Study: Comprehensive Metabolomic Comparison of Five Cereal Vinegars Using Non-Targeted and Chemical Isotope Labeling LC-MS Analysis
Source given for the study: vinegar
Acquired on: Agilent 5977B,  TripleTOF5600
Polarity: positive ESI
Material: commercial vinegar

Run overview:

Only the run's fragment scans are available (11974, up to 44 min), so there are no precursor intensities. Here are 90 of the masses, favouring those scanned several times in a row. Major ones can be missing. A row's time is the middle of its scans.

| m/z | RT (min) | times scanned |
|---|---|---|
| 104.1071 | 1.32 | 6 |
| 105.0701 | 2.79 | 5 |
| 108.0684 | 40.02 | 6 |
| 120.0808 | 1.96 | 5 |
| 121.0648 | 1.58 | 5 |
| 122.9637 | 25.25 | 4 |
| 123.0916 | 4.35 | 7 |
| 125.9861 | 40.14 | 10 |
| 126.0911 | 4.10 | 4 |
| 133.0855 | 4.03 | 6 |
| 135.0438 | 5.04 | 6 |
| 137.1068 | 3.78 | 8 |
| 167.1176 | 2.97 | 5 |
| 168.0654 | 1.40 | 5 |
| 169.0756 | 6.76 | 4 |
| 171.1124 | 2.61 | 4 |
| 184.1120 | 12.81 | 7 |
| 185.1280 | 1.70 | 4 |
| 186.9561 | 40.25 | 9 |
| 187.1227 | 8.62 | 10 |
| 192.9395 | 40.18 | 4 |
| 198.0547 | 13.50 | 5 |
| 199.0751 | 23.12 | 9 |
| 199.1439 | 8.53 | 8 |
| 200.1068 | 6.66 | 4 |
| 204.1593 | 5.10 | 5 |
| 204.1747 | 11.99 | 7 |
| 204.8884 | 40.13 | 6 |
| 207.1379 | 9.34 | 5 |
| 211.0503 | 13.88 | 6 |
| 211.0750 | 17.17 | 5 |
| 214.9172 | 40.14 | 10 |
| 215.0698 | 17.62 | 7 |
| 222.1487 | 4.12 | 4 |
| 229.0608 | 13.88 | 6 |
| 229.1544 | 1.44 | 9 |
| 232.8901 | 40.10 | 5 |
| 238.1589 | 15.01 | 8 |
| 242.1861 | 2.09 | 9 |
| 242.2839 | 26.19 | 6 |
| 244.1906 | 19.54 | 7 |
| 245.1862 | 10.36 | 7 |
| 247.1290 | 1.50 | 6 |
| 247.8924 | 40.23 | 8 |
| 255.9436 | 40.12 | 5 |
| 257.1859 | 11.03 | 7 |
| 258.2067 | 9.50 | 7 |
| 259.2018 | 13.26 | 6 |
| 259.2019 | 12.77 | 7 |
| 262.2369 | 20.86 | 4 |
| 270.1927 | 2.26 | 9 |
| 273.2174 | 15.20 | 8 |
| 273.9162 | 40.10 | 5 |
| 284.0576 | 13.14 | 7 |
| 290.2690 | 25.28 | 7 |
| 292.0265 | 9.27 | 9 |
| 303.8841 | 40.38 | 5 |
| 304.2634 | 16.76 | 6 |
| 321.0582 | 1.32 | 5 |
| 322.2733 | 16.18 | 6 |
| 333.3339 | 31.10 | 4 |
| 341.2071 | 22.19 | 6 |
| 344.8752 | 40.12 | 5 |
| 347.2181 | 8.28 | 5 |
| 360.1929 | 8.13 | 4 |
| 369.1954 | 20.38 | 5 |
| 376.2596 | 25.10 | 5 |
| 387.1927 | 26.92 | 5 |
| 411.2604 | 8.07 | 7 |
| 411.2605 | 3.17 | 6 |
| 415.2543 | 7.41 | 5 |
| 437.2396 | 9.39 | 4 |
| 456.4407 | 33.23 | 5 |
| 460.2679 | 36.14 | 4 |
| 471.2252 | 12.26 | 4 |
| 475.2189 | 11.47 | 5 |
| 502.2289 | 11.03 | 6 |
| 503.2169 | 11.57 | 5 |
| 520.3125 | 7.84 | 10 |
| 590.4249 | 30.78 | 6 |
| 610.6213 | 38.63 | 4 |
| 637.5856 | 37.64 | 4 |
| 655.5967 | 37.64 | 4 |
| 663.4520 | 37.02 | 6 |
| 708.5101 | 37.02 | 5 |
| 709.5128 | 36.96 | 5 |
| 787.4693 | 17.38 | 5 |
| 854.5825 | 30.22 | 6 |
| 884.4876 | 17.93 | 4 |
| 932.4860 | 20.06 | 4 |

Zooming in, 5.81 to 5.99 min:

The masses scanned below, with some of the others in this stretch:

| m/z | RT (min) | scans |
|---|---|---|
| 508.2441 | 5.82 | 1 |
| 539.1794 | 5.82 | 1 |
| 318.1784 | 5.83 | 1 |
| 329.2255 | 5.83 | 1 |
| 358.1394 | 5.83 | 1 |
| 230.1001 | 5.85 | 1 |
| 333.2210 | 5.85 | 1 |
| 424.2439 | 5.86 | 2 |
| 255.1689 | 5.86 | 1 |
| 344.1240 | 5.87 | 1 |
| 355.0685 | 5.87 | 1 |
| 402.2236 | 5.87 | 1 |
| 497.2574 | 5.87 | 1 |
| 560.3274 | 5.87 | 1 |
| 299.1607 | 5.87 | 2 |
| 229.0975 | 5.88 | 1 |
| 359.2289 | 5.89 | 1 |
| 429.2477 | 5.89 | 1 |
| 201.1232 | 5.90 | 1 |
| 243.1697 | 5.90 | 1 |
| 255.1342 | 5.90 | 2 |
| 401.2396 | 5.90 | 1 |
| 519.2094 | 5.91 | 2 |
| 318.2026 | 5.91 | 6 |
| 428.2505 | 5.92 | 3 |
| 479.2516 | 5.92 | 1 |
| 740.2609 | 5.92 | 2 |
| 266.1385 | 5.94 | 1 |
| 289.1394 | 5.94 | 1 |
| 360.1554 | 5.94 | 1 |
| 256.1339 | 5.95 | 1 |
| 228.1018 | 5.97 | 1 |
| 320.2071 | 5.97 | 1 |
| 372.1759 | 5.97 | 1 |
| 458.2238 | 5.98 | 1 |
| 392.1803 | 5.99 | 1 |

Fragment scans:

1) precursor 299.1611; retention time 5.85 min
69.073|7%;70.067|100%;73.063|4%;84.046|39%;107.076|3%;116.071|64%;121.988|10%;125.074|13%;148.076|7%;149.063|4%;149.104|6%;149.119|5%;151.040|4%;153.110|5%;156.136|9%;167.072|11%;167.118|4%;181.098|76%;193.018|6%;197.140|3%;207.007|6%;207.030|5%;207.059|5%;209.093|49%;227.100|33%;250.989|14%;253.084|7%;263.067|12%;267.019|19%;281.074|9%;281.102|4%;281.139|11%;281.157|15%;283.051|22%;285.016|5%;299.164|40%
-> By mass alone: 116.071 C5H10NO2+, 84.046 C4H6NO+. Possible markers: 84.046 (glutamate or glutamine fragment).

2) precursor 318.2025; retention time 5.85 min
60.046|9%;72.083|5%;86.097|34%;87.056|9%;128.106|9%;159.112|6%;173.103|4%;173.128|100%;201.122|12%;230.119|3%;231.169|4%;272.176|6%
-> Likely formula C14H27N3O5 ([M+H]+, ion C14H28N3O5+). Class: Carboxylic acids and derivatives.
Annotated peaks: m/z 86.097 C5H12N+; m/z 87.056 C3H7N2O+; m/z 128.106 C7H14NO+; m/z 159.112 C7H15N2O2+; m/z 173.128 C8H17N2O2+; m/z 201.122 C9H17N2O3+
Possible structures for C14H27N3O5 [M+H]+ (probability): Ser-Val-Ile, CCC(C)C(NC(=O)C(NC(=O)C(N)CO)C(C)C)C(=O)O 20%; Ser-Val-Leu, CC(C)CC(NC(=O)C(NC(=O)C(N)CO)C(C)C)C(=O)O 15%; Ser-Leu-Val, CC(C)CC(NC(=O)C(N)CO)C(=O)NC(C(=O)O)C(C)C 7%; something else 58%

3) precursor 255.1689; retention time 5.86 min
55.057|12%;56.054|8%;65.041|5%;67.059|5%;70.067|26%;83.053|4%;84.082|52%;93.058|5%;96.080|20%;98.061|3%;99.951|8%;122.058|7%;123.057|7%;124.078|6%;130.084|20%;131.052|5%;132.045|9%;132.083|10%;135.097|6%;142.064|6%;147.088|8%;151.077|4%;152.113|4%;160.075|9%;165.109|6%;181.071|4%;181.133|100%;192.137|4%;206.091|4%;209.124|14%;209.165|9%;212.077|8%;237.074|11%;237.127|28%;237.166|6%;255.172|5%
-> Tentative formulas, best first: C13H23N2O3+, score 0.36. By mass alone: 84.082 C5H10N+. Possible markers: 84.082 (lysine or pipecolate immonium).

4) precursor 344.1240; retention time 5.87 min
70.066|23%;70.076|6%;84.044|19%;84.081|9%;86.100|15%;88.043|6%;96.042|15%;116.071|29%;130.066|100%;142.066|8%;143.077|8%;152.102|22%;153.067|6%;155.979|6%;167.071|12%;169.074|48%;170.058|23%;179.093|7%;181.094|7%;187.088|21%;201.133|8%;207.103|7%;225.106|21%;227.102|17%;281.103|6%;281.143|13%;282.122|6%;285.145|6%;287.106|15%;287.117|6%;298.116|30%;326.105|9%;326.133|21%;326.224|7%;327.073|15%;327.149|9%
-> By mass alone: 142.066 C10H8N+, 130.066 C9H8N+, 116.071 C5H10NO2+, 84.081 C5H10N+, 84.044 C4H6NO+, 70.066 C4H8N+. Possible markers: 130.066 (indole methylene), 84.044 (glutamate or glutamine fragment), 70.066 (proline immonium).

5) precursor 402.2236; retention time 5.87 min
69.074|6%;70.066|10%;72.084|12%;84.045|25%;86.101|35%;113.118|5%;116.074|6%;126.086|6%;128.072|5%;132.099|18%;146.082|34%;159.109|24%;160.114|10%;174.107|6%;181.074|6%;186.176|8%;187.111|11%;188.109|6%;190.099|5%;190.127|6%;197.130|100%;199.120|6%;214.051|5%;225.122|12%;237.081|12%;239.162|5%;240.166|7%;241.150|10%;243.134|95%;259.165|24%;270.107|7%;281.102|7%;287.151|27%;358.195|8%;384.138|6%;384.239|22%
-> By mass alone: 146.082 C6H12NO3+, 84.045 C4H6NO+, 70.066 C4H8N+. Possible markers: 84.045 (glutamate or glutamine fragment).

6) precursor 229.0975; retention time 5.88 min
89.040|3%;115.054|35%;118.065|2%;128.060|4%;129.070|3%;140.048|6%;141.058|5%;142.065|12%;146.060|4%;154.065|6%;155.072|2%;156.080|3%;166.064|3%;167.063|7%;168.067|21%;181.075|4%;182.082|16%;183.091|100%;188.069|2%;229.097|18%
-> The ion is C13H13N2O2+.
Annotated peaks: m/z 115.054 C9H7+; m/z 142.065 C10H8N+ loss of C3H5NO2; m/z 154.065 C11H8N+ loss of C2H5NO2; m/z 168.067 C11H8N2+•; m/z 183.091 C12H11N2+ loss of CH2O2; m/z 229.097 C13H13N2O2+ (precursor)

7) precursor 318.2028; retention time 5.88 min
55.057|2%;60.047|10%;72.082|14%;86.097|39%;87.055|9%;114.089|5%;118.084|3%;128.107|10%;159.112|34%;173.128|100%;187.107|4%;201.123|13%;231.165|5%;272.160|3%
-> Likely formula C14H27N3O5 ([M+H]+, ion C14H28N3O5+). Class: Carboxylic acids and derivatives.
Annotated peaks: m/z 72.082 C4H10N+; m/z 86.097 C5H12N+; m/z 87.055 C3H7N2O+; m/z 128.107 C7H14NO+; m/z 159.112 C7H15N2O2+; m/z 173.128 C8H17N2O2+; m/z 187.107 C8H15N2O3+; m/z 201.123 C9H17N2O3+
Possible structures for C14H27N3O5 [M+H]+ (probability): Ser-Val-Ile, CCC(C)C(NC(=O)C(NC(=O)C(N)CO)C(C)C)C(=O)O 20%; Ser-Val-Leu, CC(C)CC(NC(=O)C(NC(=O)C(N)CO)C(C)C)C(=O)O 15%; Ser-Leu-Val, CC(C)CC(NC(=O)C(N)CO)C(=O)NC(C(=O)O)C(C)C 7%; something else 58%

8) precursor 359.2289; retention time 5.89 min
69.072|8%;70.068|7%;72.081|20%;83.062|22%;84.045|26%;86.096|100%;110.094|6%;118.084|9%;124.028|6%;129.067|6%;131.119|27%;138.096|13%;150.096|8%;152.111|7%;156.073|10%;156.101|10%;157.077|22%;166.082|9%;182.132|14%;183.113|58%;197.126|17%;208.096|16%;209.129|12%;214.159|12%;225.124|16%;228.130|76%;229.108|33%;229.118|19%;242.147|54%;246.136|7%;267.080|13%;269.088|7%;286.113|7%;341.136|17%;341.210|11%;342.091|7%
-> Likely formula C16H30N4O5 ([M+H]+, ion C16H31N4O5+).
Annotated peaks: m/z 72.081 C4H10N+; m/z 83.062 C4H7N2+; m/z 84.045 C4H6NO+; m/z 86.096 C5H12N+; m/z 129.067 C5H9N2O2+; m/z 131.119 C6H15N2O+; m/z 156.101 C8H14NO2+; m/z 157.077 C10H9N2+; m/z 166.082 C4H12N3O4+; m/z 183.113 C9H15N2O2+; m/z 197.126 C5H17N4O4+; m/z 209.129 C11H17N2O2+; m/z 214.159 C15H20N+; m/z 225.124 C11H17N2O3+; m/z 229.108 C11H17O5+; m/z 229.118 C10H17N2O4+
Possible structures for C16H30N4O5 [M+H]+ (probability): Ile-Gln-Val, CCC(C)C(N)C(=O)NC(CCC(N)=O)C(=O)NC(C(=O)O)C(C)C 18%; Leu-Gln-Val, CC(C)CC(N)C(=O)NC(CCC(N)=O)C(=O)NC(C(=O)O)C(C)C 9%; something else 73%

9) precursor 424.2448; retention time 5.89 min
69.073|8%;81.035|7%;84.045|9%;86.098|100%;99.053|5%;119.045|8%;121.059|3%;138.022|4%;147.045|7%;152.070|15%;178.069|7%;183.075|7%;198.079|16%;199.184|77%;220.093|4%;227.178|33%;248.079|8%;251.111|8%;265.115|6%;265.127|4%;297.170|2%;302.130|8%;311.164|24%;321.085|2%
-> Ion formula probably C21H34N3O6+.

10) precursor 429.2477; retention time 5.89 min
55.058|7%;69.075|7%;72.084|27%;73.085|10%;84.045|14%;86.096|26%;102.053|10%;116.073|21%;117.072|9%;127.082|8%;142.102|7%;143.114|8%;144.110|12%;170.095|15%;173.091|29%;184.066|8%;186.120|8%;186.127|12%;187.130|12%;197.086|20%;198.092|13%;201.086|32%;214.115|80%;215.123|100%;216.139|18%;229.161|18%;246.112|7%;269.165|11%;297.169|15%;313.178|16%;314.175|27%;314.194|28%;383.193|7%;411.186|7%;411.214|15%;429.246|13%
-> By mass alone: 86.096 C5H12N+, 84.045 C4H6NO+. Possible markers: 86.096 (leucine or isoleucine immonium).

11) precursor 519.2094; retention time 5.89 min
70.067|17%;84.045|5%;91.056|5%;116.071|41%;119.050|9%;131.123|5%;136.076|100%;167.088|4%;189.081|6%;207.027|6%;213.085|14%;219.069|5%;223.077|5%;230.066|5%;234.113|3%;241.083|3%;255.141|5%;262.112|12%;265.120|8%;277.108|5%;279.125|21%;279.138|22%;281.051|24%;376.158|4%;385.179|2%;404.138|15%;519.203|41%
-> Likely formula C24H30N4O9 ([M+H]+, ion C24H31N4O9+).
Annotated peaks: m/z 84.045 C4H6NO+; m/z 116.071 C5H10NO2+; m/z 119.050 C8H7O+; m/z 136.076 C8H10NO+; m/z 223.077 C15H11O2+; m/z 230.066 C9H12NO6+; m/z 262.112 C17H14N2O+•; m/z 265.120 C13H17N2O4+; m/z 279.125 C16H15N4O+; m/z 279.138 C19H19O2+; m/z 281.051 C10H9N4O6+; m/z 404.138 C23H20N2O5+•; m/z 519.203 C24H31N4O9+ (precursor)
Possible structures (probability): O=C(O)CCC(NC(=O)C1CCC(=O)N1)C(=O)NC(Cc1ccc(O)cc1)C(=O)N1CCCC1C(=O)O as [M+H]+ (in silico) 9%; NC(CCC(=O)O)C(=O)NC(CCC(=O)O)C(=O)NC(Cc1ccc(O)cc1)C(=O)N1CCCC1C(=O)O as [M+H-H2O]+ (in silico) 3%; something else 88%

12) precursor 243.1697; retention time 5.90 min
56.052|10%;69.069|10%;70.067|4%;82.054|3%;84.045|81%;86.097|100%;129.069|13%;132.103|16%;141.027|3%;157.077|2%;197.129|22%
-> Ion formula probably C12H23N2O3+. Class: Carboxylic acids and derivatives.
Annotated peaks: m/z 69.069 C5H9+; m/z 84.045 C4H6NO+; m/z 86.097 C5H12N+; m/z 132.103 C6H14NO2+; m/z 197.129 C10H17N2O2+ loss of C2H6O

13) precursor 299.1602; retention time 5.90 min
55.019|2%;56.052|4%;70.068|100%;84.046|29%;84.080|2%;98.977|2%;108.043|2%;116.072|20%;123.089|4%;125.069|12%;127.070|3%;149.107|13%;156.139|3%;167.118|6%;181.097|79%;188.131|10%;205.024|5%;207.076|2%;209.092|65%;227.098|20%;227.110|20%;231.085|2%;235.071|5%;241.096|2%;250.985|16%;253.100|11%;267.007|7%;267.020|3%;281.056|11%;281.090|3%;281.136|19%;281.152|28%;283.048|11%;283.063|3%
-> Ion formula probably C14H23N2O5+. This ion alone may not settle the call.

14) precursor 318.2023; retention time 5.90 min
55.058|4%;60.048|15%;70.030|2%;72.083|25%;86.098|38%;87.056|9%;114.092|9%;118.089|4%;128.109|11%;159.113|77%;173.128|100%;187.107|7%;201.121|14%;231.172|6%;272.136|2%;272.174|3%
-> Likely formula C14H27N3O5 ([M+H]+, ion C14H28N3O5+). Class: Carboxylic acids and derivatives. A better scan would help confirm this.
Annotated peaks: m/z 87.056 C3H7N2O+; m/z 114.092 C6H12NO+; m/z 159.113 C7H15N2O2+; m/z 173.128 C8H17N2O2+; m/z 187.107 C8H15N2O3+; m/z 231.172 C11H23N2O3+ loss of C3H5NO2
Possible structures for C14H27N3O5 [M+H]+ (probability): Ser-Val-Ile, CCC(C)C(NC(=O)C(NC(=O)C(N)CO)C(C)C)C(=O)O 18%; Ser-Val-Leu, CC(C)CC(NC(=O)C(NC(=O)C(N)CO)C(C)C)C(=O)O 13%; Ser-Leu-Val, CC(C)CC(NC(=O)C(N)CO)C(=O)NC(C(=O)O)C(C)C 6%; something else 63%

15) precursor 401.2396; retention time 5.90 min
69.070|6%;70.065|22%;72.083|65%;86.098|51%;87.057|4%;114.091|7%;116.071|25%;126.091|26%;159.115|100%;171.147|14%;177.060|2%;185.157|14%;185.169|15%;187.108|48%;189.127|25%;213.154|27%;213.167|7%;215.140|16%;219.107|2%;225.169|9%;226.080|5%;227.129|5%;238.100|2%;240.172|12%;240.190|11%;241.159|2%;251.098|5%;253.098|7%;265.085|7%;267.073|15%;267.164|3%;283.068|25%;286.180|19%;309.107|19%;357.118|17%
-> By mass alone: 116.071 C5H10NO2+, 86.098 C5H12N+, 70.065 C4H8N+, 69.070 C5H9+. Possible markers: 86.098 (leucine or isoleucine immonium), 70.065 (proline immonium).

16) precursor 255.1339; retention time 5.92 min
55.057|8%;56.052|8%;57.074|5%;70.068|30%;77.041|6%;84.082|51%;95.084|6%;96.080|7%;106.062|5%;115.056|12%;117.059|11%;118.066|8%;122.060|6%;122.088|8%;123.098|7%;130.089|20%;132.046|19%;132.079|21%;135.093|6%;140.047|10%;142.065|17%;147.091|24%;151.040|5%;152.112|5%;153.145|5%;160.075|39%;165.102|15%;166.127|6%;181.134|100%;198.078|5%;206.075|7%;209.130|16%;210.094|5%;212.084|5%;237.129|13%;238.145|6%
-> Ion formula probably C12H19N2O4+.
Annotated peaks: m/z 84.082 C5H10N+; m/z 96.080 C6H10N+; m/z 118.066 C8H8N+; m/z 122.060 C7H8NO+; m/z 140.047 C7H8O3+•; m/z 142.065 C10H8N+; m/z 147.091 C9H11N2+; m/z 151.040 C8H7O3+; m/z 160.075 C10H10NO+; m/z 165.102 C9H13N2O+ loss of C3H6O3; m/z 181.134 C10H17N2O+ loss of C2H2O3; m/z 209.130 C11H17N2O2+ loss of CH2O2

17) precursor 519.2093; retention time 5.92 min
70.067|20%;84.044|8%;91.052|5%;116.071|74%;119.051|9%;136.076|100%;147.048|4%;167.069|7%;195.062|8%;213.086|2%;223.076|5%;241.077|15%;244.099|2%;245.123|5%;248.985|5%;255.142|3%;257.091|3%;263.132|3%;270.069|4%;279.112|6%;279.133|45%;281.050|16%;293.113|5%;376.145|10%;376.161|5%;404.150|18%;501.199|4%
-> Likely formula C24H30N4O9 ([M+H]+, ion C24H31N4O9+).
Annotated peaks: m/z 84.044 C4H6NO+; m/z 116.071 C5H10NO2+; m/z 136.076 C8H10NO+; m/z 195.062 C5H11N2O6+; m/z 223.076 C15H11O2+; m/z 279.112 C17H15N2O2+; m/z 279.133 C14H19N2O4+; m/z 281.050 C10H9N4O6+; m/z 293.113 C14H17N2O5+; m/z 376.161 C16H26NO9+; m/z 404.150 C22H20N4O4+•
Possible structures (probability): O=C(O)CCC(NC(=O)C1CCC(=O)N1)C(=O)NC(Cc1ccc(O)cc1)C(=O)N1CCCC1C(=O)O as [M+H]+ (in silico) 9%; NC(CCC(=O)O)C(=O)NC(CCC(=O)O)C(=O)NC(Cc1ccc(O)cc1)C(=O)N1CCCC1C(=O)O as [M+H-H2O]+ (in silico) 3%; something else 88%

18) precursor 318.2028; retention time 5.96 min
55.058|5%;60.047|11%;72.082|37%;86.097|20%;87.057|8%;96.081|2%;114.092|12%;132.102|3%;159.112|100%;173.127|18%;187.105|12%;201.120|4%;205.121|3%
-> Likely formula C14H27N3O5 ([M+H]+, ion C14H28N3O5+). Class: Carboxylic acids and derivatives. A better scan would help confirm this.
Annotated peaks: m/z 86.097 C5H12N+; m/z 114.092 C6H12NO+; m/z 159.112 C7H15N2O2+
Possible structures for C14H27N3O5 [M+H]+ (probability): Ser-Val-Ile, CCC(C)C(NC(=O)C(NC(=O)C(N)CO)C(C)C)C(=O)O 18%; Ser-Val-Leu, CC(C)CC(NC(=O)C(NC(=O)C(N)CO)C(C)C)C(=O)O 13%; Ser-Leu-Val, CC(C)CC(NC(=O)C(N)CO)C(=O)NC(C(=O)O)C(C)C 6%; something else 63%

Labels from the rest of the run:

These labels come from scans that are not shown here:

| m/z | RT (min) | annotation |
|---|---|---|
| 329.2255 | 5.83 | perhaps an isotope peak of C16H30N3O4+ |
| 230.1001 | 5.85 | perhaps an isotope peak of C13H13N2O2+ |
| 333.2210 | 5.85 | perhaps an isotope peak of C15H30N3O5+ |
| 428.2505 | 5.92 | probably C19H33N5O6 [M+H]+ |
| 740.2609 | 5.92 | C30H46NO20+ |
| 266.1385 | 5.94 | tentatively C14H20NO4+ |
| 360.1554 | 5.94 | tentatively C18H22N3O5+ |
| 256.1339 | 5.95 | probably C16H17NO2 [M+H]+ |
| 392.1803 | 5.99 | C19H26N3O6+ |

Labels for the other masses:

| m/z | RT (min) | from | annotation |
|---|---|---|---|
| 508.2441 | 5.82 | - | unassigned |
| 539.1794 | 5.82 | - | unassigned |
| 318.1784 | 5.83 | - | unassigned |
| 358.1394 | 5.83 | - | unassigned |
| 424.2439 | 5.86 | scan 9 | tentatively C21H34N3O6+ |
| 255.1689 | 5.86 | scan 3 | unassigned |
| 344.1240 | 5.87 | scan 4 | unassigned |
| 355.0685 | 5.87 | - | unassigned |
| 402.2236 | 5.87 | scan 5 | unassigned |
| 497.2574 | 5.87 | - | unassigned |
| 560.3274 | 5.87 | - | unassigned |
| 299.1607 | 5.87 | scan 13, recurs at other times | tentatively C14H23N2O5+ (perhaps background, or a peak's tail) |
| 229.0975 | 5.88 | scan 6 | C13H13N2O2+ |
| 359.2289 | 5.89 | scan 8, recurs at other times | probably C16H30N4O5 [M+H]+ (perhaps background, or a peak's tail) |
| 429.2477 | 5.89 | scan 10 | unassigned |
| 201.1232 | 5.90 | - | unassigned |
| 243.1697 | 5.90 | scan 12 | tentatively C12H23N2O3+ |
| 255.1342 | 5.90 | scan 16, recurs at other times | tentatively C12H19N2O4+ (perhaps background, or a peak's tail) |
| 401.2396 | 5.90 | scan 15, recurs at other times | unassigned (perhaps background, or a peak's tail) |
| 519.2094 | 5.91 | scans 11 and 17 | probably C24H30N4O9 [M+H]+ |
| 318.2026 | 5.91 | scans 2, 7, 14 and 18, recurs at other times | probably C14H27N3O5 [M+H]+ (perhaps background, or a peak's tail) |
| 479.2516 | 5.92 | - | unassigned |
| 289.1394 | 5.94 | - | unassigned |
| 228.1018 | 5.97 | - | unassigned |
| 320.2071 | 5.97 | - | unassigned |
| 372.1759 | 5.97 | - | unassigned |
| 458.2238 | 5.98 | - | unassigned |